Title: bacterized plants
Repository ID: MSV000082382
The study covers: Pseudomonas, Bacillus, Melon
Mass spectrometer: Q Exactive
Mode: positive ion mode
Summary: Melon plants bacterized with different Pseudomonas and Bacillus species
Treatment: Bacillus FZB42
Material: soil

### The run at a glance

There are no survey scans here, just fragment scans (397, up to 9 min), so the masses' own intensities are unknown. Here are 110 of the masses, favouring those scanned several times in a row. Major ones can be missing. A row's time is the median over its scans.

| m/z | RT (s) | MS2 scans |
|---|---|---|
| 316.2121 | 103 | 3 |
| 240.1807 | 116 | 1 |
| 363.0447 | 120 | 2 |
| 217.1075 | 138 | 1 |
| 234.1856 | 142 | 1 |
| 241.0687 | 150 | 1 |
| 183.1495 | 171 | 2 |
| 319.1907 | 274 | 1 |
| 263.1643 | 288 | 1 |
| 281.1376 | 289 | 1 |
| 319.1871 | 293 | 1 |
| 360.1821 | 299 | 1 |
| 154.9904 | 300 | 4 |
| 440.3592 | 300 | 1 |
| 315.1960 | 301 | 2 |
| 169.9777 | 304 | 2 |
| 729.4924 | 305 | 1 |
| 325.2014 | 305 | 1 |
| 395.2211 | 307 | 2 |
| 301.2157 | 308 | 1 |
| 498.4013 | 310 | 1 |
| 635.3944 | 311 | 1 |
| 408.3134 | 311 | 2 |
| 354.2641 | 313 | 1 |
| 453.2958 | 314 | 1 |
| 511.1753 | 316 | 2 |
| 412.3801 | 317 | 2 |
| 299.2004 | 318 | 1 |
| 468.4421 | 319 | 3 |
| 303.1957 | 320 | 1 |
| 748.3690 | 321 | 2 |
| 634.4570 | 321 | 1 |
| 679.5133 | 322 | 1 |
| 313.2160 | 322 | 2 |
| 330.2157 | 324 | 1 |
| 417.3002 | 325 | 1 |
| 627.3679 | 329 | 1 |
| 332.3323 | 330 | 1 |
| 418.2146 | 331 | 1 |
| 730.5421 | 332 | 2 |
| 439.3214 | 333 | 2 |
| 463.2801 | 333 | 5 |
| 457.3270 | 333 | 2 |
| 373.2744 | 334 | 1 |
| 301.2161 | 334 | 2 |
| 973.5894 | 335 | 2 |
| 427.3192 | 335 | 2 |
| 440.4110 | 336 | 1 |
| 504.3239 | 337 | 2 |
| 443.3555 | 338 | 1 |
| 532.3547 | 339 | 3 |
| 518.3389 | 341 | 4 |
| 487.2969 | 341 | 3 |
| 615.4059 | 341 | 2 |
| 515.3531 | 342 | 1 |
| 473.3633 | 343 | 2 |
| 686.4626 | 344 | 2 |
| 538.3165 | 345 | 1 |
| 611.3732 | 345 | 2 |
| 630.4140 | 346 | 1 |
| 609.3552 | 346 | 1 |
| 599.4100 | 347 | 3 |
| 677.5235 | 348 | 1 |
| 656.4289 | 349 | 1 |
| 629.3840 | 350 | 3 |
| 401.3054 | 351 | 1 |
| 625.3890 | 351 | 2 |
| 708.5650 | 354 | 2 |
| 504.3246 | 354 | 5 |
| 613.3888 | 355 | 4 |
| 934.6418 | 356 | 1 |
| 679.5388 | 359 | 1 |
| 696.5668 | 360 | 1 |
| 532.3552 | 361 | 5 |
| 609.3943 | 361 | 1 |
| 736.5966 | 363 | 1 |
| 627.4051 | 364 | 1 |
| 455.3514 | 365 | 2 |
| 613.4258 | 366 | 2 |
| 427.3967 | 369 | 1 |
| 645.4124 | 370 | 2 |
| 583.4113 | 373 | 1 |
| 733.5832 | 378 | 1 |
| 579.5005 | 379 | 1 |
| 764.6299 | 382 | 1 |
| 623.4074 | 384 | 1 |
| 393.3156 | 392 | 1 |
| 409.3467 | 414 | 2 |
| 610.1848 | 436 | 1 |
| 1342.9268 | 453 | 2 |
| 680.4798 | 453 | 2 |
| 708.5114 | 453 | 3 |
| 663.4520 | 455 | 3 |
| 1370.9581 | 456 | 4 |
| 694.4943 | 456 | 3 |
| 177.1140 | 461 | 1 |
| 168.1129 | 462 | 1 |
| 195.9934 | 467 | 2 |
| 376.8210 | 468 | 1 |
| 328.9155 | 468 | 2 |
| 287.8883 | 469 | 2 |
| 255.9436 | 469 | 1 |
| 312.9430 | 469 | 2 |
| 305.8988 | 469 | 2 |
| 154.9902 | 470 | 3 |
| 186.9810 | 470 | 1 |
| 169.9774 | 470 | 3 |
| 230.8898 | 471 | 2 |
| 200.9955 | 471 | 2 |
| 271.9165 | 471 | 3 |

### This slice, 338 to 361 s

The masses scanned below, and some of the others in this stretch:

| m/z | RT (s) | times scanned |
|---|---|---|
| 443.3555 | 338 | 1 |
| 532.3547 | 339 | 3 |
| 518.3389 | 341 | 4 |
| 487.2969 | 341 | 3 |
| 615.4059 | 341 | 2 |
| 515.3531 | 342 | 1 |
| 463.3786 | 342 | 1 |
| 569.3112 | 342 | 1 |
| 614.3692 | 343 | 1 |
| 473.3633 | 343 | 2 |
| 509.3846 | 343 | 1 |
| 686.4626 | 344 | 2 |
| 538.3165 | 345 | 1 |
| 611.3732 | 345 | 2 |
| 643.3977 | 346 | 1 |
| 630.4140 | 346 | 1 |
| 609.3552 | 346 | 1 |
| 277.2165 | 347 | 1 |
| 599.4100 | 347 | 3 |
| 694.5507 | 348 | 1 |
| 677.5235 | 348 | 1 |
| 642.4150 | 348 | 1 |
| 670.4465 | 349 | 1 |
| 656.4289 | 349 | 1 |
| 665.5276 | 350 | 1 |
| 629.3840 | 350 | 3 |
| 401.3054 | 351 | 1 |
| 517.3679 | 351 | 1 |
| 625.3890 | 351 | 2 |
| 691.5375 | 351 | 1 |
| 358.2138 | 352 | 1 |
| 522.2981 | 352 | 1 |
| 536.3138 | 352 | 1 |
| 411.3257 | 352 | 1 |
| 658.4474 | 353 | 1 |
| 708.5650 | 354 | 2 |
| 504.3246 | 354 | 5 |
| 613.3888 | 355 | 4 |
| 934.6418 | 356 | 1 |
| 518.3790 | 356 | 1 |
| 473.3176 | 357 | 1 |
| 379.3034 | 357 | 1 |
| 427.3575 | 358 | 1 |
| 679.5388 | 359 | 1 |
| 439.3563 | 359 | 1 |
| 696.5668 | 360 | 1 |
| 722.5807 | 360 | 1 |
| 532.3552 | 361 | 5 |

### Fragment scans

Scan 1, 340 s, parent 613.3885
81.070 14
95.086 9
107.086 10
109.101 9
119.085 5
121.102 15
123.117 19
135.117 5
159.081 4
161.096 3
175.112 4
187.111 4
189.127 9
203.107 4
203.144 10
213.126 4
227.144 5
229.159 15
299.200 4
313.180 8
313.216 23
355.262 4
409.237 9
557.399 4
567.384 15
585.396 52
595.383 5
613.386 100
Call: Best ion formula, uncertain: C40H53O5+.
Peak formulas, by exact mass:
  81.070 C6H9+
  95.086 C7H11+
  107.086 C8H11+
  109.101 C8H13+
  119.085 C9H11+
  121.102 C9H13+
  123.117 C9H15+
  135.117 C10H15+
  159.081 C11H11O+
  161.096 C11H13O+
  175.112 C12H15O+
  187.111 C13H15O+
  189.127 C13H17O+
  203.107 C13H15O2+
  203.144 C14H19O+
  213.126 C15H17O+
  227.144 C16H19O+
  229.159 C16H21O+
  299.200 C20H27O2+
  313.180 C20H25O3+
  313.216 C21H29O2+
  355.262 C24H35O2+
  409.237 C26H33O4+
  557.399 C38H53O3+ (C2O2 lost)
  567.384 C39H51O3+ (CH2O2 lost)
  585.396 C39H53O4+ (CO lost)
  595.383 C40H51O4+ (H2O lost)
  613.386 C40H53O5+ (precursor)

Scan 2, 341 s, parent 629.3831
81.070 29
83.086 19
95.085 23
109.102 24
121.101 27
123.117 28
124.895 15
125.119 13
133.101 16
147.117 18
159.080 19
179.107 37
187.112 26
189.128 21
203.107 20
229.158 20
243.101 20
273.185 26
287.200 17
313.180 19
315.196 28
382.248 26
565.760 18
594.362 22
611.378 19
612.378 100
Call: Fragments with one fitting formula: 83.086 C6H11+. Candidate ion formulas, none certain: C40H53O6+ 0.16. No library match.

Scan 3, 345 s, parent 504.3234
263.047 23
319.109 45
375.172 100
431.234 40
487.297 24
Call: Tentatively CC(C)(C)c1cc2c(c(C(C)(C)C)c1)OP(=O)(O)Oc1c(cc(C(C)(C)C)cc1C(C)(C)C)C2 (C29H43O4P, [M+NH4]+).
Peak formulas, by exact mass:
  319.109 C17H20O4P+
  375.172 C21H28O4P+
  431.234 C25H36O4P+ (C4H11N lost)
  487.297 C29H44O4P+ (NH3 lost)
Candidates for C29H43O4P [M+NH4]+, with the chance of each:
  CC(C)(C)c1cc2c(c(C(C)(C)C)c1)OP(=O)(O)Oc1c(cc(C(C)(C)C)cc1C(C)(C)C)C2, p=0.63
  none of these, p=0.37

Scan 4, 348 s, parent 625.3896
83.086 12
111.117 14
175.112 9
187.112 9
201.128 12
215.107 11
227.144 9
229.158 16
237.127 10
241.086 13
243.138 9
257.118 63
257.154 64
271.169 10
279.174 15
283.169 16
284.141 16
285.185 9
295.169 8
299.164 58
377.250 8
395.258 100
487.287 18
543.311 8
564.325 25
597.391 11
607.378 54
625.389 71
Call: Best ion formula, uncertain: C36H53N2O7+. This ion alone may not settle the call.
Peak formulas, by exact mass:
  83.086 C6H11+
  111.117 C8H15+
  175.112 C12H15O+
  187.112 C13H15O+
  201.128 C14H17O+
  215.107 C14H15O2+
  227.144 C16H19O+
  229.158 C16H21O+
  237.127 C17H17O+
  241.086 C15H13O3+
  243.138 C16H19O2+
  257.118 C16H17O3+
  257.154 C17H21O2+
  271.169 C18H23O2+
  283.169 C19H23O2+
  285.185 C19H25O2+
  295.169 C20H23O2+
  597.391 C35H53N2O6+ (CO lost)
  607.378 C36H51N2O6+ (H2O lost)
  625.389 C36H53N2O7+ (precursor)

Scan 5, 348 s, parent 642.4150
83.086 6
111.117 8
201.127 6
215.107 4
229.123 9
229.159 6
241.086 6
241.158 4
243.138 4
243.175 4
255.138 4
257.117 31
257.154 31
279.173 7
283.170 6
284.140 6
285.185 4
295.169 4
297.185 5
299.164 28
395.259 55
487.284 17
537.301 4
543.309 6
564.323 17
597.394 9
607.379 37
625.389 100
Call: Mass differences fit NH3 to 625.389, H2O + NH3 to 607.379. Fragments with one fitting formula: 111.117 C8H15+, 83.086 C6H11+. Candidate ion formulas, none certain: C41H56NO5+ 0.19; C36H56N3O7+ 0.12. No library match.

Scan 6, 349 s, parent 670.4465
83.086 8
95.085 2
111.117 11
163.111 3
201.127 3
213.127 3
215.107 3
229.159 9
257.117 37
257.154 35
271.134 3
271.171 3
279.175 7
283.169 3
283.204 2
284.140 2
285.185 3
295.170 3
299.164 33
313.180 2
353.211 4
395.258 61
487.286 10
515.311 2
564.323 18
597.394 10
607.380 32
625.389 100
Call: Mass differences fit C2H7N to 625.389. Fragments with one fitting formula: 111.117 C8H15+, 83.086 C6H11+. Candidate ion formulas, none certain: C36H65NO8P+ 0.11. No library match.

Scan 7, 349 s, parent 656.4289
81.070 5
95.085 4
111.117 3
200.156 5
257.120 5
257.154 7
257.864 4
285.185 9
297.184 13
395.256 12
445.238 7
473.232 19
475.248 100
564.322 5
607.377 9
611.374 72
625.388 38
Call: Mass differences fit CH5N to 625.388, C2H7N to 611.374. Formula: undetermined. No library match.

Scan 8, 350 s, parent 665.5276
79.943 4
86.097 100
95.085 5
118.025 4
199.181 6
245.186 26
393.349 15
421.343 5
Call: Ion C37H69N4O6+, likely [M+H]+ of C37H68N4O6; structure open.
Peak formulas, by exact mass:
  86.097 C5H12N+
  95.085 C7H11+
  199.181 C11H23N2O+
  245.186 C12H25N2O3+
  393.349 C24H45N2O2+

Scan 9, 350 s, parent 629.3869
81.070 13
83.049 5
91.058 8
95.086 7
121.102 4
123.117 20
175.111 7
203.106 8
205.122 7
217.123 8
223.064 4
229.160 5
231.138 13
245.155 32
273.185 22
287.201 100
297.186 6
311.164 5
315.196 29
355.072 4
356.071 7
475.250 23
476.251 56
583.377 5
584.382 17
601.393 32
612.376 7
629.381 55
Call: Mass differences fit CO to 601.393. Candidate ion formulas, none certain: C40H53O6+ 0.11. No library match.

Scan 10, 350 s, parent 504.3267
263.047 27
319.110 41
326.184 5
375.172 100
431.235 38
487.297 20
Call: Tentatively CC(C)(C)c1cc2c(c(C(C)(C)C)c1)OP(=O)(O)Oc1c(cc(C(C)(C)C)cc1C(C)(C)C)C2 (C29H43O4P, [M+NH4]+).
Peak formulas, by exact mass:
  319.110 C17H20O4P+
  375.172 C21H28O4P+
  431.235 C25H36O4P+ (C4H11N lost)
  487.297 C29H44O4P+ (NH3 lost)
Candidates for C29H43O4P [M+NH4]+, with the chance of each:
  CC(C)(C)c1cc2c(c(C(C)(C)C)c1)OP(=O)(O)Oc1c(cc(C(C)(C)C)cc1C(C)(C)C)C2, p=0.63
  none of these, p=0.37

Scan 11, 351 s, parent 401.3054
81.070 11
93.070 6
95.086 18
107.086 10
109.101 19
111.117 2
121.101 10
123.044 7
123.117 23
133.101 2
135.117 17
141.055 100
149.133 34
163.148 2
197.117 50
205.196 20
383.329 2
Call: Ion C26H41O3+, likely [M+H]+ of C26H40O3; structure open. Class: Prenol lipids.
Peak formulas, by exact mass:
  81.070 C6H9+
  93.070 C7H9+
  95.086 C7H11+
  107.086 C8H11+
  109.101 C8H13+
  121.101 C9H13+
  123.044 C7H7O2+
  123.117 C9H15+
  135.117 C10H15+
  141.055 C7H9O3+
  149.133 C11H17+
  197.117 C11H17O3+
  205.196 C15H25+

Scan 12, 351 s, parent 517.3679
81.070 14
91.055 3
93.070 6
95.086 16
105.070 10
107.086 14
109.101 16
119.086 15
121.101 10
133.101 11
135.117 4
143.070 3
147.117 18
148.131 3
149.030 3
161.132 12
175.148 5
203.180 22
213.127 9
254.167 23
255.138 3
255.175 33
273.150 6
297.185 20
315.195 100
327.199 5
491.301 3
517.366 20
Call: Candidate ion formulas, none certain: C35H49O3+ 0.25. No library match.

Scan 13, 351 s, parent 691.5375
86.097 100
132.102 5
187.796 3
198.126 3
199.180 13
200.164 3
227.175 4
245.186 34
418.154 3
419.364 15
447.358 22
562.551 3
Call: Best ion formula, uncertain: C39H71N4O6+.
Peak formulas, by exact mass:
  86.097 C5H12N+
  132.102 C6H14NO2+
  199.180 C11H23N2O+
  245.186 C12H25N2O3+

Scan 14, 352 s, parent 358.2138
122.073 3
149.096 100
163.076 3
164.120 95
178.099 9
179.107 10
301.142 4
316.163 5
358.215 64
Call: Candidate ion formulas, none certain: C20H28N3O3+ 0.36. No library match.

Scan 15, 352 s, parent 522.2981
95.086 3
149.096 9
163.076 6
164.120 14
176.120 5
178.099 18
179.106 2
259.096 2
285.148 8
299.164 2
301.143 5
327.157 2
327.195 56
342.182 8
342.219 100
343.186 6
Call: Candidate ion formulas, none certain: C28H45NO6P+ 0.11. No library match.

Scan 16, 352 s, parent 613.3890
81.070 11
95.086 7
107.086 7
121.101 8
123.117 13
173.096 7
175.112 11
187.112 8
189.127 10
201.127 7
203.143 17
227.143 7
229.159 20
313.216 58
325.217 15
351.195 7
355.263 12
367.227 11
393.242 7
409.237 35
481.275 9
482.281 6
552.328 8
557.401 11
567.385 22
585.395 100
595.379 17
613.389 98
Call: Best ion formula, uncertain: C40H53O5+.
Peak formulas, by exact mass:
  81.070 C6H9+
  95.086 C7H11+
  107.086 C8H11+
  121.101 C9H13+
  123.117 C9H15+
  173.096 C12H13O+
  175.112 C12H15O+
  187.112 C13H15O+
  189.127 C13H17O+
  201.127 C14H17O+
  203.143 C14H19O+
  227.143 C16H19O+
  229.159 C16H21O+
  313.216 C21H29O2+
  325.217 C22H29O2+
  351.195 C23H27O3+
  355.263 C24H35O2+
  367.227 C24H31O3+
  393.242 C26H33O3+
  409.237 C26H33O4+
  481.275 C33H37O3+
  557.401 C38H53O3+ (C2O2 lost)
  567.385 C39H51O3+ (CH2O2 lost)
  585.395 C39H53O4+ (CO lost)
  595.379 C40H51O4+ (H2O lost)
  613.389 C40H53O5+ (precursor)

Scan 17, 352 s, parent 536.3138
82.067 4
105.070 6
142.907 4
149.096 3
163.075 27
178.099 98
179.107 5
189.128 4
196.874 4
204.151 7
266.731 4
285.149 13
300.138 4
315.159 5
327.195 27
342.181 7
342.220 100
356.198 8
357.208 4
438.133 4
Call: Candidate ion formulas, none certain: C29H47NO6P+ 0.10. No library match.

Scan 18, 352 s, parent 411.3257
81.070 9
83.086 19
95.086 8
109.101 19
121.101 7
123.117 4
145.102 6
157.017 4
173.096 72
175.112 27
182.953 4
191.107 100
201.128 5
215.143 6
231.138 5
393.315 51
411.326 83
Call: The ion is C28H43O2+. Class: Steroids and steroid derivatives.
Peak formulas, by exact mass:
  81.070 C6H9+
  83.086 C6H11+
  95.086 C7H11+
  109.101 C8H13+
  121.101 C9H13+
  123.117 C9H15+
  145.102 C11H13+
  173.096 C12H13O+
  175.112 C12H15O+
  191.107 C12H15O2+
  201.128 C14H17O+
  215.143 C15H19O+
  231.138 C15H19O2+
  393.315 C28H41O+ (H2O lost)
  411.326 C28H43O2+ (precursor)
Candidates, with the chance of each:
  Ergosterol peroxide, CC(C)C(C)C=CC(C)C1CCC2C1(C)CCC1C23C=CC2(CC(O)CCC12C)OO3 as [M+H-H2O]+, p=0.26
  C=C(CCC(C)C1CCC2C3=C(CCC21C)C1(C)CCC(O)CC1=CC3=O)C(C)C as [M+H]+ (in silico), p=0.12
  none of these, p=0.62

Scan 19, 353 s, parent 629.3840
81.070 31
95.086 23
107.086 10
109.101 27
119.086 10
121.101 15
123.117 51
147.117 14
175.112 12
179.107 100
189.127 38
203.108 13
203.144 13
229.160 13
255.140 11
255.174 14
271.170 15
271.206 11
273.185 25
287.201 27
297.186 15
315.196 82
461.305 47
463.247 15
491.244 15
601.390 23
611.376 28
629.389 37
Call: Best ion formula, uncertain: C40H53O6+.
Peak formulas, by exact mass:
  81.070 C6H9+
  95.086 C7H11+
  107.086 C8H11+
  109.101 C8H13+
  119.086 C9H11+
  121.101 C9H13+
  123.117 C9H15+
  147.117 C11H15+
  175.112 C12H15O+
  179.107 C11H15O2+
  189.127 C13H17O+
  203.108 C13H15O2+
  203.144 C14H19O+
  229.160 C16H21O+
  255.140 C17H19O2+
  255.174 C18H23O+
  271.170 C18H23O2+
  271.206 C19H27O+
  273.185 C18H25O2+
  287.201 C19H27O2+
  297.186 C20H25O2+
  315.196 C20H27O3+
  461.305 C31H41O3+
  463.247 C29H35O5+
  491.244 C30H35O6+
  601.390 C39H53O5+ (CO lost)
  611.376 C40H51O5+ (H2O lost)
  629.389 C40H53O6+ (precursor)

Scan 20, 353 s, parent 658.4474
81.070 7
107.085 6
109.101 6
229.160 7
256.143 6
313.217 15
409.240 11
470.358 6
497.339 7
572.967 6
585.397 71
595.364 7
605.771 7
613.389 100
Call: Mass differences fit C2H7N to 613.389. Candidate ion formulas, none certain: C35H65NO8P+ 0.13. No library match.

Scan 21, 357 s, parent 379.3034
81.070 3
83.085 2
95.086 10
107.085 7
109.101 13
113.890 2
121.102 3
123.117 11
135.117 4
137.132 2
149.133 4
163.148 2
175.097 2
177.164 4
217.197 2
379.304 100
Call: Best ion formula, uncertain: C24H43OS+.
Peak formulas, by exact mass:
  81.070 C6H9+
  83.085 C6H11+
  95.086 C7H11+
  107.085 C8H11+
  109.101 C8H13+
  121.102 C9H13+
  123.117 C9H15+
  135.117 C10H15+
  137.132 C10H17+
  149.133 C11H17+
  163.148 C12H19+
  177.164 C13H21+
  379.304 C24H43OS+ (precursor)

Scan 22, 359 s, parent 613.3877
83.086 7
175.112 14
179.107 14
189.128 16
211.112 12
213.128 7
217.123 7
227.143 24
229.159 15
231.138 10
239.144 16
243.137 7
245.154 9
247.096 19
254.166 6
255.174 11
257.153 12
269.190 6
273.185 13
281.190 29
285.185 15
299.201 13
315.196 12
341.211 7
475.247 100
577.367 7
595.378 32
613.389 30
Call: Mass differences fit H2O to 595.378. Candidate ion formulas, none certain: C40H53O5+ 0.56; C35H53N2O7+ 0.11. The first would be C40H52O5 as [M+H]+. Assuming C40H53O5+: peaks explained: 595.378 C40H51O4+, 577.367 C40H49O3+, 475.247 C30H35O5+, 341.211 C22H29O3+, 315.196 C20H27O3+, 299.201 C20H27O2+, 285.185 C19H25O2+, 281.190 C20H25O+, 273.185 C18H25O2+, 269.190 C19H25O+, 257.153 C17H21O2+, 255.174 C18H23O+, 247.096 C14H15O4+, 245.154 C16H21O2+, 243.137 C16H19O2+, 239.144 C17H19O+, 231.138 C15H19O2+, 229.159 C16H21O+, 227.143 C16H19O+, 217.123 C14H17O2+, 213.128 C15H17O+, 211.112 C15H15O+, 189.128 C13H17O+, 179.107 C11H15O2+, 175.112 C12H15O+, 83.086 C6H11+. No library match.

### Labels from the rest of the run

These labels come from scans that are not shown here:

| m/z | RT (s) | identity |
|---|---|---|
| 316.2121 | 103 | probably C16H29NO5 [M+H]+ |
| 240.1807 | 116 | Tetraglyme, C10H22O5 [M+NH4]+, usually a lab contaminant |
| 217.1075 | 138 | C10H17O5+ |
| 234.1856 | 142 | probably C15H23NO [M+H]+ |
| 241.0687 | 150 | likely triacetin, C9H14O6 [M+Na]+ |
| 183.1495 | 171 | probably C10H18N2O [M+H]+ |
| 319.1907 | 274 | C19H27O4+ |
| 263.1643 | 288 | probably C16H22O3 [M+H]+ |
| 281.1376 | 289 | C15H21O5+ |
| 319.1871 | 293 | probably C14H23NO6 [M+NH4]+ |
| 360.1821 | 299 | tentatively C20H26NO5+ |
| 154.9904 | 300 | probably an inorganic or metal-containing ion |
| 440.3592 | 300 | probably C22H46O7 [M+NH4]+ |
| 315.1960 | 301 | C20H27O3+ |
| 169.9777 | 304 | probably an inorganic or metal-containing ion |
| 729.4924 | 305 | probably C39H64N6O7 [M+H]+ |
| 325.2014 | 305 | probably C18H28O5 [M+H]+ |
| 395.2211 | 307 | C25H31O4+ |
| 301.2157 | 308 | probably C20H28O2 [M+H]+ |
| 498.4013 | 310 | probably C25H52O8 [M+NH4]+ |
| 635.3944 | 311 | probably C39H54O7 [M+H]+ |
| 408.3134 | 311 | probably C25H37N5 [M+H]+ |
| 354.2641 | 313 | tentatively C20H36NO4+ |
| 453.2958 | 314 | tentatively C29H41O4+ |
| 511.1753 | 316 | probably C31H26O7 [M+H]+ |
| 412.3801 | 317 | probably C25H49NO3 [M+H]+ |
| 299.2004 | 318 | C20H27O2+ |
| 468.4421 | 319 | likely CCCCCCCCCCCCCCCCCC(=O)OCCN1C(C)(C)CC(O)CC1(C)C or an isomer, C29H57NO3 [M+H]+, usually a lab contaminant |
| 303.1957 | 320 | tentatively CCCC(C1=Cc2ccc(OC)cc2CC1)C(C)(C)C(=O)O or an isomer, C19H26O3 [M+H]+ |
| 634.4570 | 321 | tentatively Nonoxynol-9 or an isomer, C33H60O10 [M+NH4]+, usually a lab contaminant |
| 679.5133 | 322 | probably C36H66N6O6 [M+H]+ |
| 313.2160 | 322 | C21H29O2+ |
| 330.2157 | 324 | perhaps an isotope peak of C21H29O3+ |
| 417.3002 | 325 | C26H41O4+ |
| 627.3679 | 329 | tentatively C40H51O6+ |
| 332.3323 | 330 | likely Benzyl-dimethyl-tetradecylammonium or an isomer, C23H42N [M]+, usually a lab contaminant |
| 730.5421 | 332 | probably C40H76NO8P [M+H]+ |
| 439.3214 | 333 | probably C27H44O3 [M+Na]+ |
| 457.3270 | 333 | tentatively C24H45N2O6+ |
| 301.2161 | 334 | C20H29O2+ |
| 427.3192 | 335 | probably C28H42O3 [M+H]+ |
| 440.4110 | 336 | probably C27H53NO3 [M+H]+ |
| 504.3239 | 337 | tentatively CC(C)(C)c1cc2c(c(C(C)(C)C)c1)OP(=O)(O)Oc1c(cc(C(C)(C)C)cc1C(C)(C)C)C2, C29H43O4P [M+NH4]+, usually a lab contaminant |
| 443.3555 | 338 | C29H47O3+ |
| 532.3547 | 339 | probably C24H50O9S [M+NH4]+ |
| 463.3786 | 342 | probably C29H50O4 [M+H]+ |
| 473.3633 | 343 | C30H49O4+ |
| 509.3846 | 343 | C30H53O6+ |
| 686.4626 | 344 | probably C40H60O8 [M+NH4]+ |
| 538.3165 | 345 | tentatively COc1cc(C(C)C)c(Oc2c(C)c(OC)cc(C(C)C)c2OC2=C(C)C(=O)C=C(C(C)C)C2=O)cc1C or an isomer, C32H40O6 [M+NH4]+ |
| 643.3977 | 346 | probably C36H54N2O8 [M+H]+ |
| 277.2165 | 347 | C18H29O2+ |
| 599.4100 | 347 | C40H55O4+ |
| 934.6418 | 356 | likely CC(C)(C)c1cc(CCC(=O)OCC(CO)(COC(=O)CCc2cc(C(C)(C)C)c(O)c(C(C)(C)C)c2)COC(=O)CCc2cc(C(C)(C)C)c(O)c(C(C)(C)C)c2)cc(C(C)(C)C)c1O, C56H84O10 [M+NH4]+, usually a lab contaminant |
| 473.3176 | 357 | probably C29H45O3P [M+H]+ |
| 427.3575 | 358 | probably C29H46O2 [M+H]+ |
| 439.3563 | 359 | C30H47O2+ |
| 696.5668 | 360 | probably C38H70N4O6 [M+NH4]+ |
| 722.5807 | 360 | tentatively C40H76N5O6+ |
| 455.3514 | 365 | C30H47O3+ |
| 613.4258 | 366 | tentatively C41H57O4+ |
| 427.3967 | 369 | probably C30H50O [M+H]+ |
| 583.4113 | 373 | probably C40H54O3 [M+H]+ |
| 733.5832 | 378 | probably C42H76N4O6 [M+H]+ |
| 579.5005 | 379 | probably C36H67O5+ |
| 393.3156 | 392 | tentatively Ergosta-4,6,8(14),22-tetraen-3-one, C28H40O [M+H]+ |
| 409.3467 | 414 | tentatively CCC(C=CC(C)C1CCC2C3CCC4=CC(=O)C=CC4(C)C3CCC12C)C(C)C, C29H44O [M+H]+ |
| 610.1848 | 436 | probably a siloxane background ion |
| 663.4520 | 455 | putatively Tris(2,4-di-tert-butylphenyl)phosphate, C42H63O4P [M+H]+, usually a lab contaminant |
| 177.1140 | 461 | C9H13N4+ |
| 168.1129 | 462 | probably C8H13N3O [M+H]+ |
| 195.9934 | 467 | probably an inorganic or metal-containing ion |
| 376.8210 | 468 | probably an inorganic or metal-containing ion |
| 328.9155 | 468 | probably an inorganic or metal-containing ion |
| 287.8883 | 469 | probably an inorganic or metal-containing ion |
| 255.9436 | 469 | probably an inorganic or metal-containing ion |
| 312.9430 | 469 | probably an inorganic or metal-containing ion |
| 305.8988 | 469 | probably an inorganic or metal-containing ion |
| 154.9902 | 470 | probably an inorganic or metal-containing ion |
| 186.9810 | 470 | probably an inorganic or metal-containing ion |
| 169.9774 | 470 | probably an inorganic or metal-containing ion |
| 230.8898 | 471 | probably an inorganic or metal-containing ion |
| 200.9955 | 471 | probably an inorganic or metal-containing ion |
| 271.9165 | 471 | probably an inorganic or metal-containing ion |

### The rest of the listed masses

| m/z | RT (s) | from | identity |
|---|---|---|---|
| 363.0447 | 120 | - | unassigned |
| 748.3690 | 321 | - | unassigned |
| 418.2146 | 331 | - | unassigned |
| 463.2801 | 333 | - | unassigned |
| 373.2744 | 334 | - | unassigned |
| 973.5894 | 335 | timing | probably [2M+H]+ of the molecule that gives 504.3239 (C29H43O4P), usually a lab contaminant |
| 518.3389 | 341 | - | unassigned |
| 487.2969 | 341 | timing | probably [M+H]+ of the molecule that gives 504.3239 (C29H43O4P), usually a lab contaminant |
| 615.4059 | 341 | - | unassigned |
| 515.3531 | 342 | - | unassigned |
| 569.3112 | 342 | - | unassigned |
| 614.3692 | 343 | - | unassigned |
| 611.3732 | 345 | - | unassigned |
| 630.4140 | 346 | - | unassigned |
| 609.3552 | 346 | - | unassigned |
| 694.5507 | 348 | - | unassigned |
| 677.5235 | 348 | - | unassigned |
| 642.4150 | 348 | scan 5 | unassigned |
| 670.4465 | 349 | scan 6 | unassigned |
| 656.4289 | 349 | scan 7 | unassigned |
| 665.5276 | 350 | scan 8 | probably C37H68N4O6 [M+H]+ |
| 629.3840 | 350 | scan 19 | tentatively C40H53O6+ |
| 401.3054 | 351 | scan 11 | probably C26H40O3 [M+H]+ |
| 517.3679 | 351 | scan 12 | unassigned |
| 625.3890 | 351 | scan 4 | tentatively C36H53N2O7+ |
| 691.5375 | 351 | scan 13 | tentatively C39H71N4O6+ |
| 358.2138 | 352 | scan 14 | unassigned |
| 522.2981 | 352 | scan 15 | unassigned |
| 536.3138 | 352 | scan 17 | unassigned |
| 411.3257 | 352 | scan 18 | C28H43O2+ |
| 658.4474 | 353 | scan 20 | unassigned |
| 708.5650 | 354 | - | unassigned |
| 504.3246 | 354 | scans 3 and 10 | tentatively CC(C)(C)c1cc2c(c(C(C)(C)C)c1)OP(=O)(O)Oc1c(cc(C(C)(C)C)cc1C(C)(C)C)C2, C29H43O4P [M+NH4]+, usually a lab contaminant |
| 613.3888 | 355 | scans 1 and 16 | tentatively C40H53O5+ |
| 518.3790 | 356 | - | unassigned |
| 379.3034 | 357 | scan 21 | tentatively C24H43OS+ |
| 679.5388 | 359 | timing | probably [M+H]+ of the molecule that gives 696.5668 (C38H70N4O6) |
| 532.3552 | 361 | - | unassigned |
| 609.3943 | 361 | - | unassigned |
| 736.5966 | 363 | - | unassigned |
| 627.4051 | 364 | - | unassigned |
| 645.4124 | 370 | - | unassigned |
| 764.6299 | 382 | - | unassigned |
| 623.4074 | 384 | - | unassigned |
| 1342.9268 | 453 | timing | probably [2M+NH4]+ of the molecule that gives 663.4520 (putatively Tris(2,4-di-tert-butylphenyl)phosphate), usually a lab contaminant |
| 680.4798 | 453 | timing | probably [M+NH4]+ of the molecule that gives 663.4520 (putatively Tris(2,4-di-tert-butylphenyl)phosphate), usually a lab contaminant |
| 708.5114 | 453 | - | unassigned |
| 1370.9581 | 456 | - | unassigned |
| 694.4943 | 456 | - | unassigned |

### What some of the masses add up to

- At 337 s, 3 masses probably come from one molecule, tentatively CC(C)(C)c1cc2c(c(C(C)(C)C)c1)OP(=O)(O)Oc1c(cc(C(C)(C)C)cc1C(C)(C)C)C2 (C29H43O4P), usually a lab contaminant: 504.3239 [M+NH4]+, 487.2969 [M+H]+ and 973.5894 [2M+H]+.
- At 360 s, 2 masses probably come from one molecule, C38H70N4O6: 696.5668 [M+NH4]+ and 679.5388 [M+H]+.
- At 455 s, 3 masses probably come from one molecule, putatively Tris(2,4-di-tert-butylphenyl)phosphate (C42H63O4P), usually a lab contaminant: 663.4520 [M+H]+, 680.4798 [M+NH4]+ and 1342.9268 [2M+NH4]+.